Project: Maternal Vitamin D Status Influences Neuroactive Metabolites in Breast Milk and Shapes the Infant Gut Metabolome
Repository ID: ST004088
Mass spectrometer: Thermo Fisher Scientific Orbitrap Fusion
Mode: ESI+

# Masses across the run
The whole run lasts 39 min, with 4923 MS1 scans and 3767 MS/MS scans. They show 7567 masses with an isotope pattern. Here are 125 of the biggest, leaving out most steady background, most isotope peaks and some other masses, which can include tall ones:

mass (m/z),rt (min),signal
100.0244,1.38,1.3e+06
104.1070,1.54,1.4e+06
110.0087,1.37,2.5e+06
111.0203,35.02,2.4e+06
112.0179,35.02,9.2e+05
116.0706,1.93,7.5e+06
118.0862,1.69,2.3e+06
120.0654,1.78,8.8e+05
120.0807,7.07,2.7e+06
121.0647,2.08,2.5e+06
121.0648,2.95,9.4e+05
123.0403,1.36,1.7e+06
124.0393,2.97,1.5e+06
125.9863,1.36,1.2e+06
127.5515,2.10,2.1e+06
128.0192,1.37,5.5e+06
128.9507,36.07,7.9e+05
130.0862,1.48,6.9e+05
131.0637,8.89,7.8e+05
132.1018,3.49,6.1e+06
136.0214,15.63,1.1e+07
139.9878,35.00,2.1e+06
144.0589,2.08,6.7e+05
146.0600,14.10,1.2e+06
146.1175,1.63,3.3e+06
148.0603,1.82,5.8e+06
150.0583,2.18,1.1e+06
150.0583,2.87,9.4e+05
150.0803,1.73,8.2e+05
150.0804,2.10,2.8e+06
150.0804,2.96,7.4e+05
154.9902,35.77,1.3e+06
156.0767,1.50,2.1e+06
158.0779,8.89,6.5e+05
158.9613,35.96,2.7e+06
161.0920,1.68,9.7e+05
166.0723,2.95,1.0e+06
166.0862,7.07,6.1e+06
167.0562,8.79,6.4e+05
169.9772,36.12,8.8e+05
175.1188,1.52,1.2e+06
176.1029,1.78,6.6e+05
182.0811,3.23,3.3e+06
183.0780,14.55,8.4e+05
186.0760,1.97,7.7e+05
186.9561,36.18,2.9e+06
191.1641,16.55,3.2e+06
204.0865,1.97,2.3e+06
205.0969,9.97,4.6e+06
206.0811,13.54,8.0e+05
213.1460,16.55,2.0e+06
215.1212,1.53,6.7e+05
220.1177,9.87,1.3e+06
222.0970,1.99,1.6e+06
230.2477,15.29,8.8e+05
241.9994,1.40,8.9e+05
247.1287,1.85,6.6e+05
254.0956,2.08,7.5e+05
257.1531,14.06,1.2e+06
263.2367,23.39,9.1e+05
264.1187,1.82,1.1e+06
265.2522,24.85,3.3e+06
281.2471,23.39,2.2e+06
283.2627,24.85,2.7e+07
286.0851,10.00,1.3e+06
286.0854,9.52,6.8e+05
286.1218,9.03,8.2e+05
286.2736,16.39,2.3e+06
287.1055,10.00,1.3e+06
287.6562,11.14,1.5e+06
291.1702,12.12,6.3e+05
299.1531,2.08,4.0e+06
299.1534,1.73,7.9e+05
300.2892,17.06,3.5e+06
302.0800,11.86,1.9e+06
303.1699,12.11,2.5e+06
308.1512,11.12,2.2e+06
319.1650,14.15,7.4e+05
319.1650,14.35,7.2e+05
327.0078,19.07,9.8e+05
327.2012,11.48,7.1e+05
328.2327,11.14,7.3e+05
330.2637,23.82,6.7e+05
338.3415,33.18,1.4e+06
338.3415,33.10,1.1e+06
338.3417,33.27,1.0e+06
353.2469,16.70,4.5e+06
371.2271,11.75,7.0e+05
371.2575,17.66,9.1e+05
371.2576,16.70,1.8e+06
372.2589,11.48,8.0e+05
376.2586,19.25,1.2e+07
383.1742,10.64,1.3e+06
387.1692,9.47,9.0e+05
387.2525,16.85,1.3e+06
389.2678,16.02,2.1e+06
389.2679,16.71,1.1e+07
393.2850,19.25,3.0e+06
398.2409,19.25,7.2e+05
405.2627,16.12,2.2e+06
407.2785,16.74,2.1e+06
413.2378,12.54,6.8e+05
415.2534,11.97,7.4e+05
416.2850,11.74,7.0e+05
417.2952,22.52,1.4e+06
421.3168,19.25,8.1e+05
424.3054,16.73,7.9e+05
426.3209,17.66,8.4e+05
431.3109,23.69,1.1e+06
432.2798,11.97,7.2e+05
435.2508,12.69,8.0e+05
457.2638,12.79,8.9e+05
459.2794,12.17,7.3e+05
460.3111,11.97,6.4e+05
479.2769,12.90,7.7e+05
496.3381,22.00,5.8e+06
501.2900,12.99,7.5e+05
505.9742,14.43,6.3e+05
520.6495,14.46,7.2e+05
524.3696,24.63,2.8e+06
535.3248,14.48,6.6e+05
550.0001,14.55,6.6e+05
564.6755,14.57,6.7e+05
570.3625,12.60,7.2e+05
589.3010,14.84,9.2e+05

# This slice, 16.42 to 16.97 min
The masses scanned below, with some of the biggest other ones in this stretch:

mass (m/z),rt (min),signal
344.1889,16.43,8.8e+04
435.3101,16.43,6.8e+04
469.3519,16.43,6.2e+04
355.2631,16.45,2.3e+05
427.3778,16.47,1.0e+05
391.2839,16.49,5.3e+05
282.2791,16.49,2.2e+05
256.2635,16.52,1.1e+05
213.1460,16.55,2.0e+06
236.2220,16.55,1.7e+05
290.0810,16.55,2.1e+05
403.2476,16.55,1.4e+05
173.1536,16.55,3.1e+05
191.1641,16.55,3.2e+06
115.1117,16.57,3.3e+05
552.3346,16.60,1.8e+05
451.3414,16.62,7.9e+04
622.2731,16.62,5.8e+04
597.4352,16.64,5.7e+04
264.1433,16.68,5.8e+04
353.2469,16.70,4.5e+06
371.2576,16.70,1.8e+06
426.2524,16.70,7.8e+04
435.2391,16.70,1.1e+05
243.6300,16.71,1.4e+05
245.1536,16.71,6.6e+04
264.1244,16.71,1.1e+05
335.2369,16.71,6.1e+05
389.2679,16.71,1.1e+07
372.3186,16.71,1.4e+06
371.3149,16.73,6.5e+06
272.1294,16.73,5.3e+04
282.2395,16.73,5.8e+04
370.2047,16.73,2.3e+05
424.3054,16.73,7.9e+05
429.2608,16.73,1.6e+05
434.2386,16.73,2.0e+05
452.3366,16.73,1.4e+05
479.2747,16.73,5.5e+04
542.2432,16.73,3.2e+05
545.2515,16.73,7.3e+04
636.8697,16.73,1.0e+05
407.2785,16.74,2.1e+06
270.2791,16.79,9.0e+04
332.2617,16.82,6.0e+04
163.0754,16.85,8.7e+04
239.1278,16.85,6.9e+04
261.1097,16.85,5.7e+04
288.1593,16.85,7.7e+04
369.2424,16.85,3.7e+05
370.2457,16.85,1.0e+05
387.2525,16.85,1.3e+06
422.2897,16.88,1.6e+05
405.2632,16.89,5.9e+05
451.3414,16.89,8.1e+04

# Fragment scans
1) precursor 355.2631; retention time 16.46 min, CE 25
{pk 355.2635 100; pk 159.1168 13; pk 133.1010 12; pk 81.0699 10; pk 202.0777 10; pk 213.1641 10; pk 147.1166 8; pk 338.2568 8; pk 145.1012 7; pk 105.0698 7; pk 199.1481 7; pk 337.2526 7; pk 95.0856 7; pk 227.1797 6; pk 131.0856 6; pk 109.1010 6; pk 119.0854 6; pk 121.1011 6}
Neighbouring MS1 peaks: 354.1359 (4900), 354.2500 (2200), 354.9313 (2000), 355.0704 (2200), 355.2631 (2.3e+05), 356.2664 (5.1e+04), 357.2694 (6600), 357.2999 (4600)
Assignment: The ion is C24H35O2+. Class: Steroids and steroid derivatives.
Assigned peaks:
- 81.0699 C6H9+
- 95.0856 C7H11+
- 105.0698 C8H9+
- 109.1010 C8H13+
- 119.0854 C9H11+
- 121.1011 C9H13+
- 131.0856 C10H11+
- 133.1010 C10H13+
- 145.1012 C11H13+
- 147.1166 C11H15+
- 159.1168 C12H15+ loss of C12H20O2
- 199.1481 C15H19+ loss of C9H16O2
- 213.1641 C16H21+ loss of C8H14O2
- 227.1797 C17H23+ loss of C7H12O2
- 337.2526 C24H33O+ loss of H2O
- 355.2635 C24H35O2+ precursor

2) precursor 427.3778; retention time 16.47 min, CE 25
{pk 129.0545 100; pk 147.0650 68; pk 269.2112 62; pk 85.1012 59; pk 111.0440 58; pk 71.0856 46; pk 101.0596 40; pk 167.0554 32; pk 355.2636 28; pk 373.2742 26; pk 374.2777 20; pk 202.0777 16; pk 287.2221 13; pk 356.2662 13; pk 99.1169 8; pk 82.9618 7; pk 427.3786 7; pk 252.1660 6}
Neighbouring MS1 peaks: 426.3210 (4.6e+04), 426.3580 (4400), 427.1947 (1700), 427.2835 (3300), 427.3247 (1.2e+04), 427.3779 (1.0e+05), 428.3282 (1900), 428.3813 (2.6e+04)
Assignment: Likely formula C26H50O4 ([M+H]+, ion C26H51O4+).
Chance of each structure for C26H50O4 [M+H]+:
- 20% bis(8-methylnonyl) hexanedioate, CC(C)CCCCCCCOC(=O)CCCCC(=O)OCCCCCCCC(C)C
- 5% didecyl hexanedioate, CCCCCCCCCCOC(=O)CCCCC(=O)OCCCCCCCCCC
- 4% CC(C)CCCC(C)CCOC(=O)CCCCC(=O)OCCC(C)CCCC(C)C (in silico)
- 4% bis(5-methyl-2-propan-2-ylhexyl) hexanedioate, CC(C)CCC(COC(=O)CCCCC(=O)OCC(CCC(C)C)C(C)C)C(C)C
- 4% bis(2-ethyloctyl) hexanedioate, CCCCCCC(CC)COC(=O)CCCCC(=O)OCC(CC)CCCCCC
- 63% not listed
Assigned peaks:
- 71.0856 C5H11+
- 85.1012 C6H13+
- 99.1169 C7H15+
- 101.0596 C5H9O2+
- 111.0440 C6H7O2+
- 129.0545 C6H9O3+
- 147.0650 C6H11O4+
- 269.2112 C16H29O3+ loss of C10H22O
- 287.2221 C16H31O4+ loss of C10H20
- 427.3786 C26H51O4+ precursor

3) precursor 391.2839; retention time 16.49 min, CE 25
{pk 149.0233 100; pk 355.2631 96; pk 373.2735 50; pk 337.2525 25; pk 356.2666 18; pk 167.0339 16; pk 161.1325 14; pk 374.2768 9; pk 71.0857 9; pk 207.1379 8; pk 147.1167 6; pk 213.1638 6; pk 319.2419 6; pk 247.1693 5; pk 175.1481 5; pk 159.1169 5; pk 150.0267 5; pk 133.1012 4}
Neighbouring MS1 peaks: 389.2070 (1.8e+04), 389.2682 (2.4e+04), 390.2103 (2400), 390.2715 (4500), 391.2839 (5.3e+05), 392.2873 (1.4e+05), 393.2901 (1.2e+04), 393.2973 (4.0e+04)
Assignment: The ion is C24H39O4+. Class: Steroids and steroid derivatives.
Assigned peaks:
- 71.0857 C5H11+
- 147.1167 C11H15+
- 149.0233 C8H5O3+
- 159.1169 C12H15+
- 161.1325 C12H17+
- 167.0339 C8H7O4+
- 175.1481 C13H19+
- 207.1379 C13H19O2+ loss of C11H20O2
- 213.1638 C16H21+ loss of C8H18O4
- 247.1693 C16H23O2+ loss of C8H16O2
- 319.2419 C24H31+
- 337.2525 C24H33O+ loss of 3 H2O
- 355.2631 C24H35O2+ loss of 2 H2O
- 373.2735 C24H37O3+ loss of H2O

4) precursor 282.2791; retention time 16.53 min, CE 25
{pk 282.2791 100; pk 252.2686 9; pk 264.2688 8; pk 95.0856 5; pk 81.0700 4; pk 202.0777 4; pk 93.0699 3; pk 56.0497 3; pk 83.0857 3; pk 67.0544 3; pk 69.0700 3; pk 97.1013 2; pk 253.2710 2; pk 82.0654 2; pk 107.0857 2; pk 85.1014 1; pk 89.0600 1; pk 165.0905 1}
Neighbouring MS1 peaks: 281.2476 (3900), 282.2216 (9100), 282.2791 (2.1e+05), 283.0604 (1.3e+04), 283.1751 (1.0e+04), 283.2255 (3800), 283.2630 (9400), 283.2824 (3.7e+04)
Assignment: The ion is C18H36NO+.
Assigned peaks:
- 56.0497 C3H6N+
- 67.0544 C5H7+
- 69.0700 C5H9+
- 81.0700 C6H9+
- 82.0654 C5H8N+
- 83.0857 C6H11+ loss of C12H25NO
- 85.1014 C6H13+ loss of C12H23NO
- 93.0699 C7H9+
- 95.0856 C7H11+ loss of C11H25NO
- 97.1013 C7H13+ loss of C11H23NO
- 107.0857 C8H11+
- 252.2686 C17H34N+ loss of CH2O
- 264.2688 C18H34N+ loss of H2O
- 282.2791 C18H36NO+ precursor

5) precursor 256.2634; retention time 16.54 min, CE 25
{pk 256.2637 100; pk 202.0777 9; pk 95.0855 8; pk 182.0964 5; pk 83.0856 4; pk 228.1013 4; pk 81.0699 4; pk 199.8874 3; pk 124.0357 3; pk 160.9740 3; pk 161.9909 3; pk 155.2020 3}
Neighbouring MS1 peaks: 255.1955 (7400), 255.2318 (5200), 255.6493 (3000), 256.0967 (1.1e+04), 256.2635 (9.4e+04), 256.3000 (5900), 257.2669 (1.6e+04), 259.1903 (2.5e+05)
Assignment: Tentative composition C16H34NO+. The call may need more than this one scan.

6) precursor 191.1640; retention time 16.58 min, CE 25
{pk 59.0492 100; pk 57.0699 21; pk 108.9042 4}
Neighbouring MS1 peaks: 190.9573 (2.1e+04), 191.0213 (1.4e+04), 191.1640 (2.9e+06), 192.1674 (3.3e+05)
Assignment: Likely formula C10H22O3 ([M+H]+, ion C10H23O3+).
Assigned peaks:
- 57.0699 C4H9+ loss of C6H14O3
- 59.0492 C3H7O+ loss of C7H16O2

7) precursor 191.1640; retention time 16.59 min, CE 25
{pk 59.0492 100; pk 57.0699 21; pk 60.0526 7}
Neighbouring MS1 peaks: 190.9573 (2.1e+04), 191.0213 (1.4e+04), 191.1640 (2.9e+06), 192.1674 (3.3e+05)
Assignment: Likely formula C10H22O3 ([M+H]+, ion C10H23O3+).
Chance of each structure for C10H22O3 [M+H]+:
- 24% 1-(1-butoxypropan-2-yloxy)propan-2-ol, CCCCOCC(C)OCC(C)O
- 5% 2-(2-butoxypropoxy)propan-1-ol, CCCCOC(C)COC(C)CO
- 3% 3-(3-butoxypropoxy)propan-1-ol, CCCCOCCCOCCCO (in silico)
- 68% not listed
Assigned peaks:
- 57.0699 C4H9+ loss of C6H14O3
- 59.0492 C3H7O+ loss of C7H16O2

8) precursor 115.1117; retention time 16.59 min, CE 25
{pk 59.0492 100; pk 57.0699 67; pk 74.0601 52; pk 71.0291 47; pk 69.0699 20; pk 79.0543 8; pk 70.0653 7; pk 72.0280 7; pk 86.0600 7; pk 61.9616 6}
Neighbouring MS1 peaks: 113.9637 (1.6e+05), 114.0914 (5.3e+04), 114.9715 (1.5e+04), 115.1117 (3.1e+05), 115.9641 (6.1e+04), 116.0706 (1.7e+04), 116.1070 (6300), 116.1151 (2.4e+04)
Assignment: Likely formula C7H14O ([M+H]+, ion C7H15O+).
Assigned peaks:
- 57.0699 C4H9+ loss of C3H6O
- 59.0492 C3H7O+ loss of C4H8
- 69.0699 C5H9+ loss of C2H6O

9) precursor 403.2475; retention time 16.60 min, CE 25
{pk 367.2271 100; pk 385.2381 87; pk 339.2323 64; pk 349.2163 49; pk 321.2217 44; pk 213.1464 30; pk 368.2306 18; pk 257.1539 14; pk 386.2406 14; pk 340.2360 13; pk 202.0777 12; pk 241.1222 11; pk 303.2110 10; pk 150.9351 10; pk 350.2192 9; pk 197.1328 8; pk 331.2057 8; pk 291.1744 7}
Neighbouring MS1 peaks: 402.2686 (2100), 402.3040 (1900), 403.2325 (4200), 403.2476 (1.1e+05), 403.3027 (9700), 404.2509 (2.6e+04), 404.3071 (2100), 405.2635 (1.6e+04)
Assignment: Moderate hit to Dehydrocholic acid, CC(CCC(=O)O)C1CCC2C3C(=O)CC4CC(=O)CCC4(C)C3CC(=O)C12C; C24H34O5 as [M+H]+. The formula is firmer than the structure.
Assigned peaks:
- 197.1328 C15H17+
- 241.1222 C16H17O2+ loss of C8H18O3
- 257.1539 C17H21O2+ loss of C7H14O3
- 291.1744 C21H23O+
- 303.2110 C23H27+
- 321.2217 C23H29O+
- 331.2057 C24H27O+
- 339.2323 C23H31O2+ loss of CH2O2 + H2O
- 349.2163 C24H29O2+ loss of 3 H2O
- 367.2271 C24H31O3+ loss of 2 H2O
- 385.2381 C24H33O4+ loss of H2O

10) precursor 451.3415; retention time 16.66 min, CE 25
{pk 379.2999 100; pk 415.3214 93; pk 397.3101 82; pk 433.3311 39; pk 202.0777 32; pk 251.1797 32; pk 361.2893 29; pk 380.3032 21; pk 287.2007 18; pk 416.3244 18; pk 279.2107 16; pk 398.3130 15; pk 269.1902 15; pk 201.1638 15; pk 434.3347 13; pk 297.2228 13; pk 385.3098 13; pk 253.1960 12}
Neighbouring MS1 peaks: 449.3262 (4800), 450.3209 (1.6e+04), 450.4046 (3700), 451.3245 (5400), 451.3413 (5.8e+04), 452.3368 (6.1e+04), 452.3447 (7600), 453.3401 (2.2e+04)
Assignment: The ion is C27H47O5+.
Assigned peaks:
- 201.1638 C15H21+
- 361.2893 C27H37+
- 379.2999 C27H39O+
- 385.3098 C26H41O2+
- 397.3101 C27H41O2+ loss of 3 H2O
- 415.3214 C27H43O3+ loss of 2 H2O
- 433.3311 C27H45O4+ loss of H2O

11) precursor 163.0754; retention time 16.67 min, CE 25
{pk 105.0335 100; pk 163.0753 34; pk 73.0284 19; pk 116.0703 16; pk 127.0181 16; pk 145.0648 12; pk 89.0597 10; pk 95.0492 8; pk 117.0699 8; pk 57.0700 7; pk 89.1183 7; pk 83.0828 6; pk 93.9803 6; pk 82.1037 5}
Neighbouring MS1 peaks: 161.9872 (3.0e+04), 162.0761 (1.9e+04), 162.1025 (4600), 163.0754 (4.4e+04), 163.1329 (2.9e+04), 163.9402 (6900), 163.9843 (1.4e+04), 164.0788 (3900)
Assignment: The ion is C10H11O2+.
Assigned peaks:
- 73.0284 C3H5O2+ loss of C7H6
- 95.0492 C6H7O+ loss of C4H4O
- 105.0335 C7H5O+ loss of C3H6O
- 117.0699 C9H9+ loss of CH2O2
- 145.0648 C10H9O+ loss of H2O
- 163.0753 C10H11O2+ precursor

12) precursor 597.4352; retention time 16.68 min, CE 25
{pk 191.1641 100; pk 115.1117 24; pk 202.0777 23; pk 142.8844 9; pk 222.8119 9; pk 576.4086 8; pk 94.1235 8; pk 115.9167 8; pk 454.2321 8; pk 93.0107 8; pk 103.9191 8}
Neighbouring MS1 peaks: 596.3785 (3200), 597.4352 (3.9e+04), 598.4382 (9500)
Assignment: Tentative formulas, best first: C34H61O8+, score 0.55. If right, neutral C34H60O8, [M+H]+. Assuming C34H61O8+: fragments: 191.1641 C10H23O3+, 115.1117 C7H15O+. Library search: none.

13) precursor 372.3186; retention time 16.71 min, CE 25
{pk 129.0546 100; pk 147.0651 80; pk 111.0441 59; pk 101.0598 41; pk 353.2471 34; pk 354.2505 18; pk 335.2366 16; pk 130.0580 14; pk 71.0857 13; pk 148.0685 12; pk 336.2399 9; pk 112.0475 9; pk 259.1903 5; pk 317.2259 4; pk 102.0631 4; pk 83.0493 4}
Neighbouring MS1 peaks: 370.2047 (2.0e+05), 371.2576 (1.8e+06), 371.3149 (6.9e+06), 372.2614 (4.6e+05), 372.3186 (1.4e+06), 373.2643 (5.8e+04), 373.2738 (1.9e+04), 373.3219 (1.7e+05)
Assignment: Likely Di(2-ethylhexyl) adipate, CCCCC(CC)COC(=O)CCCCC(=O)OCC(CC)CCCC (C22H42O4, [M+H]+). What was isolated is the M+1 isotope of that ion.

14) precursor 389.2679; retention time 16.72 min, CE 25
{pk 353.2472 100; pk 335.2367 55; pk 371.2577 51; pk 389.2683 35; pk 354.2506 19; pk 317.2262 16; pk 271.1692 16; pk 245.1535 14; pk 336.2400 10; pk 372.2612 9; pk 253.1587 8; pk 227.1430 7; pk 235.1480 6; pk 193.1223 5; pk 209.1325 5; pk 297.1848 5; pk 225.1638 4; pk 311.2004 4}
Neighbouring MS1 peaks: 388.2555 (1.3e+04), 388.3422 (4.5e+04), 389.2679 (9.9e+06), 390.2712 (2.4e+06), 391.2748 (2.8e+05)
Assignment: The ion is C24H37O4+.
Assigned peaks:
- 193.1223 C12H17O2+ loss of C12H20O2
- 209.1325 C16H17+
- 225.1638 C17H21+ loss of C7H16O4
- 227.1430 C16H19O+ loss of C8H18O3
- 245.1535 C16H21O2+ loss of C8H16O2
- 271.1692 C18H23O2+ loss of C6H14O2
- 311.2004 C21H27O2+
- 317.2262 C24H29+
- 335.2367 C24H31O+ loss of 3 H2O
- 353.2472 C24H33O2+ loss of 2 H2O
- 371.2577 C24H35O3+ loss of H2O
- 389.2683 C24H37O4+ precursor

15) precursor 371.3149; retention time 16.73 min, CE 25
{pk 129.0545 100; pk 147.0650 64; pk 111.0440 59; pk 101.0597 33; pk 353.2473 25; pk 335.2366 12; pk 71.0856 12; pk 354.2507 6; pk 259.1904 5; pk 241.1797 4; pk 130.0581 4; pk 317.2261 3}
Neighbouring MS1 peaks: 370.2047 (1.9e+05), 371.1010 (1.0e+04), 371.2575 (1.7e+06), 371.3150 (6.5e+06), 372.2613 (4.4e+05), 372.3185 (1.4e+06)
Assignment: [M+H]+ of C22H42O4. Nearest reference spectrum Di(2-ethylhexyl) adipate, CCCCC(CC)COC(=O)CCCCC(=O)OCC(CC)CCCC; the fit is partial, so an isomer is as likely.
Assigned peaks:
- 71.0856 C5H11+
- 101.0597 C5H9O2+
- 111.0440 C6H7O2+
- 129.0545 C6H9O3+
- 147.0650 C6H11O4+
- 241.1797 C14H25O3+ loss of C8H18O
- 259.1904 C14H27O4+ loss of C8H16

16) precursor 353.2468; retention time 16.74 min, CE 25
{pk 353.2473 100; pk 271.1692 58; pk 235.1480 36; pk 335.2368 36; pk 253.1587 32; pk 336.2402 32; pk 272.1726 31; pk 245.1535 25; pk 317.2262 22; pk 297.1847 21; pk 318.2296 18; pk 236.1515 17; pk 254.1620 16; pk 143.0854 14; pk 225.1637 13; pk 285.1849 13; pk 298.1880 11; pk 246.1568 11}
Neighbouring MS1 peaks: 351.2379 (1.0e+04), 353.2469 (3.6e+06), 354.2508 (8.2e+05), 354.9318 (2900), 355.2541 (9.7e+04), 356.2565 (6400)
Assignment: Comes out with scan 14, which has this ion among its fragments, so it may be a piece broken off in the ion source. Going by this scan only: The ion is C24H33O2+. May be an in-source fragment.
Assigned peaks:
- 143.0854 C11H11+
- 225.1637 C17H21+ loss of C7H12O2
- 235.1480 C18H19+ loss of C6H14O2
- 245.1535 C16H21O2+ loss of C8H12
- 253.1587 C18H21O+ loss of C6H12O
- 271.1692 C18H23O2+ loss of C6H10
- 285.1849 C19H25O2+ loss of C5H8
- 297.1847 C20H25O2+ loss of C4H8
- 317.2262 C24H29+ loss of 2 H2O
- 335.2368 C24H31O+ loss of H2O
- 353.2473 C24H33O2+ precursor

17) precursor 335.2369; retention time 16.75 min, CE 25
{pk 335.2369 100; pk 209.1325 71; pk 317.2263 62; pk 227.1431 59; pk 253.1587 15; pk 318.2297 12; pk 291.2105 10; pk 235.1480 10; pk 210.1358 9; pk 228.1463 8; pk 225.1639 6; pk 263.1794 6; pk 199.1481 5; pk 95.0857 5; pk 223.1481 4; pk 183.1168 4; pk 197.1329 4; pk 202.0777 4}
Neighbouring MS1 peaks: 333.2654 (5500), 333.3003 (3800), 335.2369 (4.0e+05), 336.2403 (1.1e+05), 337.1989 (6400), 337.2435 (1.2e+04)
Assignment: Elutes with scan 14, whose fragments include this mass, so it may be a piece formed before the scan. Without that clue: Tentative composition C24H31O+. May be an in-source fragment.
Assigned peaks:
- 95.0857 C7H11+
- 183.1168 C14H15+ loss of C10H16O
- 197.1329 C15H17+ loss of C9H14O
- 199.1481 C15H19+ loss of C9H12O
- 209.1325 C16H17+ loss of C8H14O
- 223.1481 C17H19+ loss of C7H12O
- 225.1639 C17H21+ loss of C7H10O
- 227.1431 C16H19O+ loss of C8H12
- 235.1480 C18H19+ loss of C6H12O
- 253.1587 C18H21O+ loss of C6H10
- 263.1794 C20H23+ loss of C4H8O
- 291.2105 C22H27+ loss of C2H4O
- 317.2263 C24H29+ loss of H2O
- 335.2369 C24H31O+ precursor

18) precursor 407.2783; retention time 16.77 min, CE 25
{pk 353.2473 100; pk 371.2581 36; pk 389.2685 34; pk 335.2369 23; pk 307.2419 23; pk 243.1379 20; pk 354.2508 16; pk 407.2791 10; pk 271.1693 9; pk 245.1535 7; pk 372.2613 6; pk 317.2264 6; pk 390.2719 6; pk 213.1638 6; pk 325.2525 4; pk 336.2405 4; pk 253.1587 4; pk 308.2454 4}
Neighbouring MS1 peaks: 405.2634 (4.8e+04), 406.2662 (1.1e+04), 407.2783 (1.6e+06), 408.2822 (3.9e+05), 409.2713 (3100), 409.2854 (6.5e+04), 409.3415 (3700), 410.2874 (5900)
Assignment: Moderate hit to 3-alpha-7-beta-12-keto, CC(CCC(=O)O)C1CCC2C3C(O)CC4CC(O)CCC4(C)C3CC(=O)C12C; C24H38O5 as [M+H]+. The formula is firmer than the structure. The isomer 7-Ketodeoxycholic acid (CC(CCC(=O)O)C1CCC2C3C(=O)CC4CC(O)CCC4(C)C3CC(O)C12C) fits about as well.
Assigned peaks:
- 213.1638 C16H21+ loss of C8H18O5
- 245.1535 C16H21O2+ loss of C8H18O3
- 307.2419 C23H31+
- 317.2264 C24H29+
- 325.2525 C23H33O+
- 335.2369 C24H31O+
- 353.2473 C24H33O2+ loss of 3 H2O
- 371.2581 C24H35O3+ loss of 2 H2O
- 389.2685 C24H37O4+ loss of H2O
- 407.2791 C24H39O5+ precursor

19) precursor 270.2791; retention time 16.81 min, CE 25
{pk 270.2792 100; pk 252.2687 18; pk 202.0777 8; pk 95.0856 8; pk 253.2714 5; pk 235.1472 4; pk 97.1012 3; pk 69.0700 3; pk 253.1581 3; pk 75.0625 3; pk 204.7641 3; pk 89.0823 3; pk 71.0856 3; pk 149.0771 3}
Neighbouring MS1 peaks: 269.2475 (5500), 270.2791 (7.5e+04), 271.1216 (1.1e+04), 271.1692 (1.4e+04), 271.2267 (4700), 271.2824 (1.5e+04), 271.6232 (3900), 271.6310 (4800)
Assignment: The ion is C17H36NO+.
Assigned peaks:
- 69.0700 C5H9+
- 71.0856 C5H11+ loss of C12H25NO
- 95.0856 C7H11+
- 97.1012 C7H13+ loss of C10H23NO
- 252.2687 C17H34N+ loss of H2O
- 270.2792 C17H36NO+ precursor

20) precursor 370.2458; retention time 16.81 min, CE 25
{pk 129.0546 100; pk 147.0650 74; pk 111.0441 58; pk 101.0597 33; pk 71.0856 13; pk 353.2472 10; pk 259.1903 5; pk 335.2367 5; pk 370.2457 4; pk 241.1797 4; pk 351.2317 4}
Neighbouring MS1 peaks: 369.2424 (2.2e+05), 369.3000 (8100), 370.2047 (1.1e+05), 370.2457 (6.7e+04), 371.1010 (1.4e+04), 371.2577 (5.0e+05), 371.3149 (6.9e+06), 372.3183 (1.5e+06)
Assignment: Fragments with one fitting formula: 147.0650 C6H11O4+, 129.0546 C6H9O3+, 111.0441 C6H7O2+, 101.0597 C5H9O2+, 71.0856 C5H11+. No formula scored well. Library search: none. The spectrum may be mixed.

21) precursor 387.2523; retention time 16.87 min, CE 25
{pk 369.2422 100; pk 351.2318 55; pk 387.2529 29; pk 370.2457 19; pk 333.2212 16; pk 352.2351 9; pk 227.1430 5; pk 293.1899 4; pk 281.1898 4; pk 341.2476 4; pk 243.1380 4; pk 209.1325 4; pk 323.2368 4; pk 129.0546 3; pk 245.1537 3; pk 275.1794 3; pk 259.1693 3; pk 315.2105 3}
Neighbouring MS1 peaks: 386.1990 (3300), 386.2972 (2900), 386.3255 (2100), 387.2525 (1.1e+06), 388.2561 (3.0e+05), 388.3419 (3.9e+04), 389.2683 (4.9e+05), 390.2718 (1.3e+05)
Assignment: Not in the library, but it fragments like 17-phenyl trinor-13,14-dihydro Prostaglandin A2 (O=C(O)CCCC=CCC1C(=O)C=CC1CCC(O)CCc1ccccc1) offset by +16.0313 = +CH4. So [M+H]+ of C24H34O4. The scaffold is a hypothesis.
Assigned peaks:
- 209.1325 C16H17+ loss of C8H18O4
- 275.1794 C21H23+
- 293.1899 C21H25O+
- 315.2105 C24H27+
- 323.2368 C23H31O+ loss of CH2O2 + H2O
- 333.2212 C24H29O+ loss of 3 H2O
- 351.2318 C24H31O2+ loss of 2 H2O
- 369.2422 C24H33O3+ loss of H2O
- 387.2529 C24H35O4+ precursor

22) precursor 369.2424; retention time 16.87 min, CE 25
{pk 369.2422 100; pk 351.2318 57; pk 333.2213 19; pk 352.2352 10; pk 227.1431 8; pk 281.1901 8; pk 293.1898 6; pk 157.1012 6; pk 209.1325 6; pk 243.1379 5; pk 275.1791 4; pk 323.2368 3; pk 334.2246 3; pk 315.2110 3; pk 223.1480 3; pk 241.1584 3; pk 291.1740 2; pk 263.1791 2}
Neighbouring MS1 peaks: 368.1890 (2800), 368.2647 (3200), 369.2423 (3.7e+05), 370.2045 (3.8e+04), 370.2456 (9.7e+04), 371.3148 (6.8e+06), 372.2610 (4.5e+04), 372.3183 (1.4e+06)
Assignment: Appears at about the same time as scan 21, and together they fit one molecule, C24H34O4, as [M+H]+ there and [M+H-H2O]+ here. The ion is then C24H33O3+.
Assigned peaks:
- 157.1012 C12H13+
- 209.1325 C16H17+ loss of C8H16O3
- 223.1480 C17H19+ loss of C7H14O3
- 227.1431 C16H19O+ loss of C8H14O2
- 241.1584 C17H21O+ loss of C7H12O2
- 243.1379 C16H19O2+ loss of C8H14O
- 275.1791 C21H23+
- 281.1901 C20H25O+ loss of C4H8O2
- 293.1898 C21H25O+ loss of C3H8O2
- 315.2110 C24H27+ loss of 3 H2O
- 323.2368 C23H31O+ loss of CH2O2
- 333.2213 C24H29O+ loss of 2 H2O
- 351.2318 C24H31O2+ loss of H2O
- 369.2422 C24H33O3+ precursor

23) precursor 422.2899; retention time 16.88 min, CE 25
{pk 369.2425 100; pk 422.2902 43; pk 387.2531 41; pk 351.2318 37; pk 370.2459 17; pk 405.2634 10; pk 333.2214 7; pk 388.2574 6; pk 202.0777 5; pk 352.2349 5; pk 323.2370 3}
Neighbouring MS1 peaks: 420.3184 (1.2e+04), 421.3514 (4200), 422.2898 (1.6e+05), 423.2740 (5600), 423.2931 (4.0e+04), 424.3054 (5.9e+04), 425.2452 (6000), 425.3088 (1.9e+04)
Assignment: Tentatively 3a-7,12-diketo-cholanic-acid, CC(CCC(=O)O)C1CCC2C3C(=O)CC4CC(O)CCC4(C)C3CC(=O)C12C or a related isomer (C24H36O5, [M+NH4]+).
Chance of each structure for C24H36O5 [M+NH4]+:
- 30% 3a-7,12-diketo-cholanic-acid, CC(CCC(=O)O)C1CCC2C3C(=O)CC4CC(O)CCC4(C)C3CC(=O)C12C
- 70% not listed
Assigned peaks:
- 333.2214 C24H29O+
- 351.2318 C24H31O2+
- 369.2425 C24H33O3+ loss of 2 H2O + NH3
- 387.2531 C24H35O4+ loss of H2O + NH3
- 405.2634 C24H37O5+ loss of NH3
- 422.2902 C24H40NO5+ precursor

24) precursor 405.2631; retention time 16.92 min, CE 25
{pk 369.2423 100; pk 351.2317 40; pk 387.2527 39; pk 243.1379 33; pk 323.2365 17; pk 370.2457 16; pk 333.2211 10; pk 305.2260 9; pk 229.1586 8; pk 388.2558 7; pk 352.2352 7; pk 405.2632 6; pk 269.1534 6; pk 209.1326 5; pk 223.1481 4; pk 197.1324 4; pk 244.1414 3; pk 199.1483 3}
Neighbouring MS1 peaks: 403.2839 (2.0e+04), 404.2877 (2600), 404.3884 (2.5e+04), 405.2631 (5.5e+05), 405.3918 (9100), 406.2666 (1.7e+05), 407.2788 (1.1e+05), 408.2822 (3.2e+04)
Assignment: Elutes with scan 23, and together they fit one molecule, C24H36O5, as [M+NH4]+ there and [M+H]+ here. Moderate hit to 3a-7,12-diketo-cholanic-acid, CC(CCC(=O)O)C1CCC2C3C(=O)CC4CC(O)CCC4(C)C3CC(=O)C12C; C24H36O5 as [M+H]+. The formula is firmer than the structure.
Assigned peaks:
- 197.1324 C15H17+
- 199.1483 C15H19+
- 243.1379 C16H19O2+ loss of C8H18O3
- 305.2260 C23H29+
- 323.2365 C23H31O+
- 333.2211 C24H29O+
- 351.2317 C24H31O2+ loss of 3 H2O
- 369.2423 C24H33O3+ loss of 2 H2O
- 387.2527 C24H35O4+ loss of H2O
- 405.2632 C24H37O5+ precursor

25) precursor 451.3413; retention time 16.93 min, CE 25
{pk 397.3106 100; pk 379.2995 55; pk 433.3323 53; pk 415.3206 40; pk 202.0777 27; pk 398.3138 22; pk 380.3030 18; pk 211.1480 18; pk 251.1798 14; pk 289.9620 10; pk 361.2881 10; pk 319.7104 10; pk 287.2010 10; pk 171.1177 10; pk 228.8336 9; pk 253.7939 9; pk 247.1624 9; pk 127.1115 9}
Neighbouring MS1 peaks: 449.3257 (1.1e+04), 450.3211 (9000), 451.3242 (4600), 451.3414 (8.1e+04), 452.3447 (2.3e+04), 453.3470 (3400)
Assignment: The ion is C27H47O5+.
Chance of each structure for C27H46O5 [M+H]+:
- 13% CC(CCC(O)C(C)(C)O)C1CC(O)C2C3C(=O)CC4CC(O)CCC4(C)C3CCC12C
- 3% 5-Cholestene-3beta,7alpha,12alpha,24,25-pentol, CC(CCC(O)C(C)(C)O)C1CCC2C3C(O)C=C4CC(O)CCC4(C)C3CC(O)C12C
- 84% not listed
Assigned peaks:
- 127.1115 C8H15O+
- 171.1177 C13H15+
- 211.1480 C16H19+
- 361.2881 C27H37+
- 379.2995 C27H39O+
- 397.3106 C27H41O2+ loss of 3 H2O
- 415.3206 C27H43O3+ loss of 2 H2O
- 433.3323 C27H45O4+ loss of H2O

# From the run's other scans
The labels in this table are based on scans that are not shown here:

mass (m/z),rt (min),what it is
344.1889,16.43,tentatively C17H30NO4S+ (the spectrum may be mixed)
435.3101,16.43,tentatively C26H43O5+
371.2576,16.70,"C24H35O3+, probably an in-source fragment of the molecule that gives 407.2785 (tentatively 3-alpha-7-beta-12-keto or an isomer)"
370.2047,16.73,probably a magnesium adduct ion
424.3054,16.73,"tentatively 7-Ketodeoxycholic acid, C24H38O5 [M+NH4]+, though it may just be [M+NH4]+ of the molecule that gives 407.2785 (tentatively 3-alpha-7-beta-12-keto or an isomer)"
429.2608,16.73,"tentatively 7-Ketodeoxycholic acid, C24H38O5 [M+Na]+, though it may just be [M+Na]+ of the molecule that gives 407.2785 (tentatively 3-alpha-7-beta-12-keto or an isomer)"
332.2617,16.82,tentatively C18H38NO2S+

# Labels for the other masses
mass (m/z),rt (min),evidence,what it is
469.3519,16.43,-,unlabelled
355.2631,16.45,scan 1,C24H35O2+
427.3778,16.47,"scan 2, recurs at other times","probably C26H50O4 [M+H]+ (perhaps background, or a peak's tail)"
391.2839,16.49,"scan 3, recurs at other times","C24H39O4+ (perhaps background, or a peak's tail)"
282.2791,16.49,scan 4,C18H36NO+
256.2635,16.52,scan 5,tentatively C16H34NO+
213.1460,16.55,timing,probably [M+Na]+ of the molecule that gives 191.1641 (C10H22O3)
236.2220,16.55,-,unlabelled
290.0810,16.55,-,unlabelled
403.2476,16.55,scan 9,"tentatively Dehydrocholic acid or an isomer, C24H34O5 [M+H]+"
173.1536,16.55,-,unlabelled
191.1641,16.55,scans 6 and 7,probably C10H22O3 [M+H]+
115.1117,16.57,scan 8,probably C7H14O [M+H]+
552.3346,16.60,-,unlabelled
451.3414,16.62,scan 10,C27H47O5+
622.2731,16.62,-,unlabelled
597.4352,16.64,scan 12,unlabelled
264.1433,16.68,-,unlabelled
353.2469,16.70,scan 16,C24H33O2+
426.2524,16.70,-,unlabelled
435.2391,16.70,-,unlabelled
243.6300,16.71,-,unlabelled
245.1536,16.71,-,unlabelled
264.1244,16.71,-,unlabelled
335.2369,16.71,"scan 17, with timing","C24H31O+, probably an in-source fragment of the molecule that gives 407.2785 (tentatively 3-alpha-7-beta-12-keto or an isomer)"
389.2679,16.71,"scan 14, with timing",probably [M+H-H2O]+ of the molecule that gives 407.2785 (tentatively 3-alpha-7-beta-12-keto or an isomer)
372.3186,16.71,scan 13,perhaps an isotope peak of C22H43O4+
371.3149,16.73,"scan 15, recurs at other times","tentatively Di(2-ethylhexyl) adipate or an isomer, C22H42O4 [M+H]+, usually a lab contaminant (perhaps background, or a peak's tail)"
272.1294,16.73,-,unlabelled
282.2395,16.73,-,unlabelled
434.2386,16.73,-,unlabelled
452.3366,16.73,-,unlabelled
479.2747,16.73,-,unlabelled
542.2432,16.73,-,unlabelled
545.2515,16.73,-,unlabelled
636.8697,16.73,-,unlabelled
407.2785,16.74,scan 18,"tentatively 3-alpha-7-beta-12-keto or an isomer, C24H38O5 [M+H]+"
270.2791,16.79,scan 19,C17H36NO+
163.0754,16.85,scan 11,C10H11O2+
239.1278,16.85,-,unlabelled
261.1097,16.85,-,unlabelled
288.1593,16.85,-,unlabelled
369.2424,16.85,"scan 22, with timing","probably [M+H-2H2O]+ of the molecule that gives 405.2632 (tentatively 3a-7,12-diketo-cholanic-acid or an isomer)"
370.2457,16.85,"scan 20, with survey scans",probably an isotope peak of 369.2424
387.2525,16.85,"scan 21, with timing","probably [M+H-H2O]+ of the molecule that gives 405.2632 (tentatively 3a-7,12-diketo-cholanic-acid or an isomer)"
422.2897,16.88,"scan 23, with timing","probably [M+NH4]+ of the molecule that gives 405.2632 (tentatively 3a-7,12-diketo-cholanic-acid or an isomer)"
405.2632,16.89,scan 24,"tentatively 3a-7,12-diketo-cholanic-acid or an isomer, C24H36O5 [M+H]+"
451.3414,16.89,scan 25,C27H47O5+

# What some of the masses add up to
- At 16.55 min, 2 masses probably come from one molecule, C10H22O3: 191.1641 [M+H]+ and 213.1460 [M+Na]+.
- At 16.74 min, 4 masses probably come from one molecule, tentatively 3-alpha-7-beta-12-keto or an isomer (C24H38O5): 407.2785 [M+H]+, 389.2679 [M+H-H2O]+, 335.2369 fragment and 371.2576 fragment.
- At 16.89 min, 4 masses probably come from one molecule, tentatively 3a-7,12-diketo-cholanic-acid or an isomer (C24H36O5): 405.2632 [M+H]+, 422.2897 [M+NH4]+, 387.2525 [M+H-H2O]+ and 369.2424 [M+H-2H2O]+.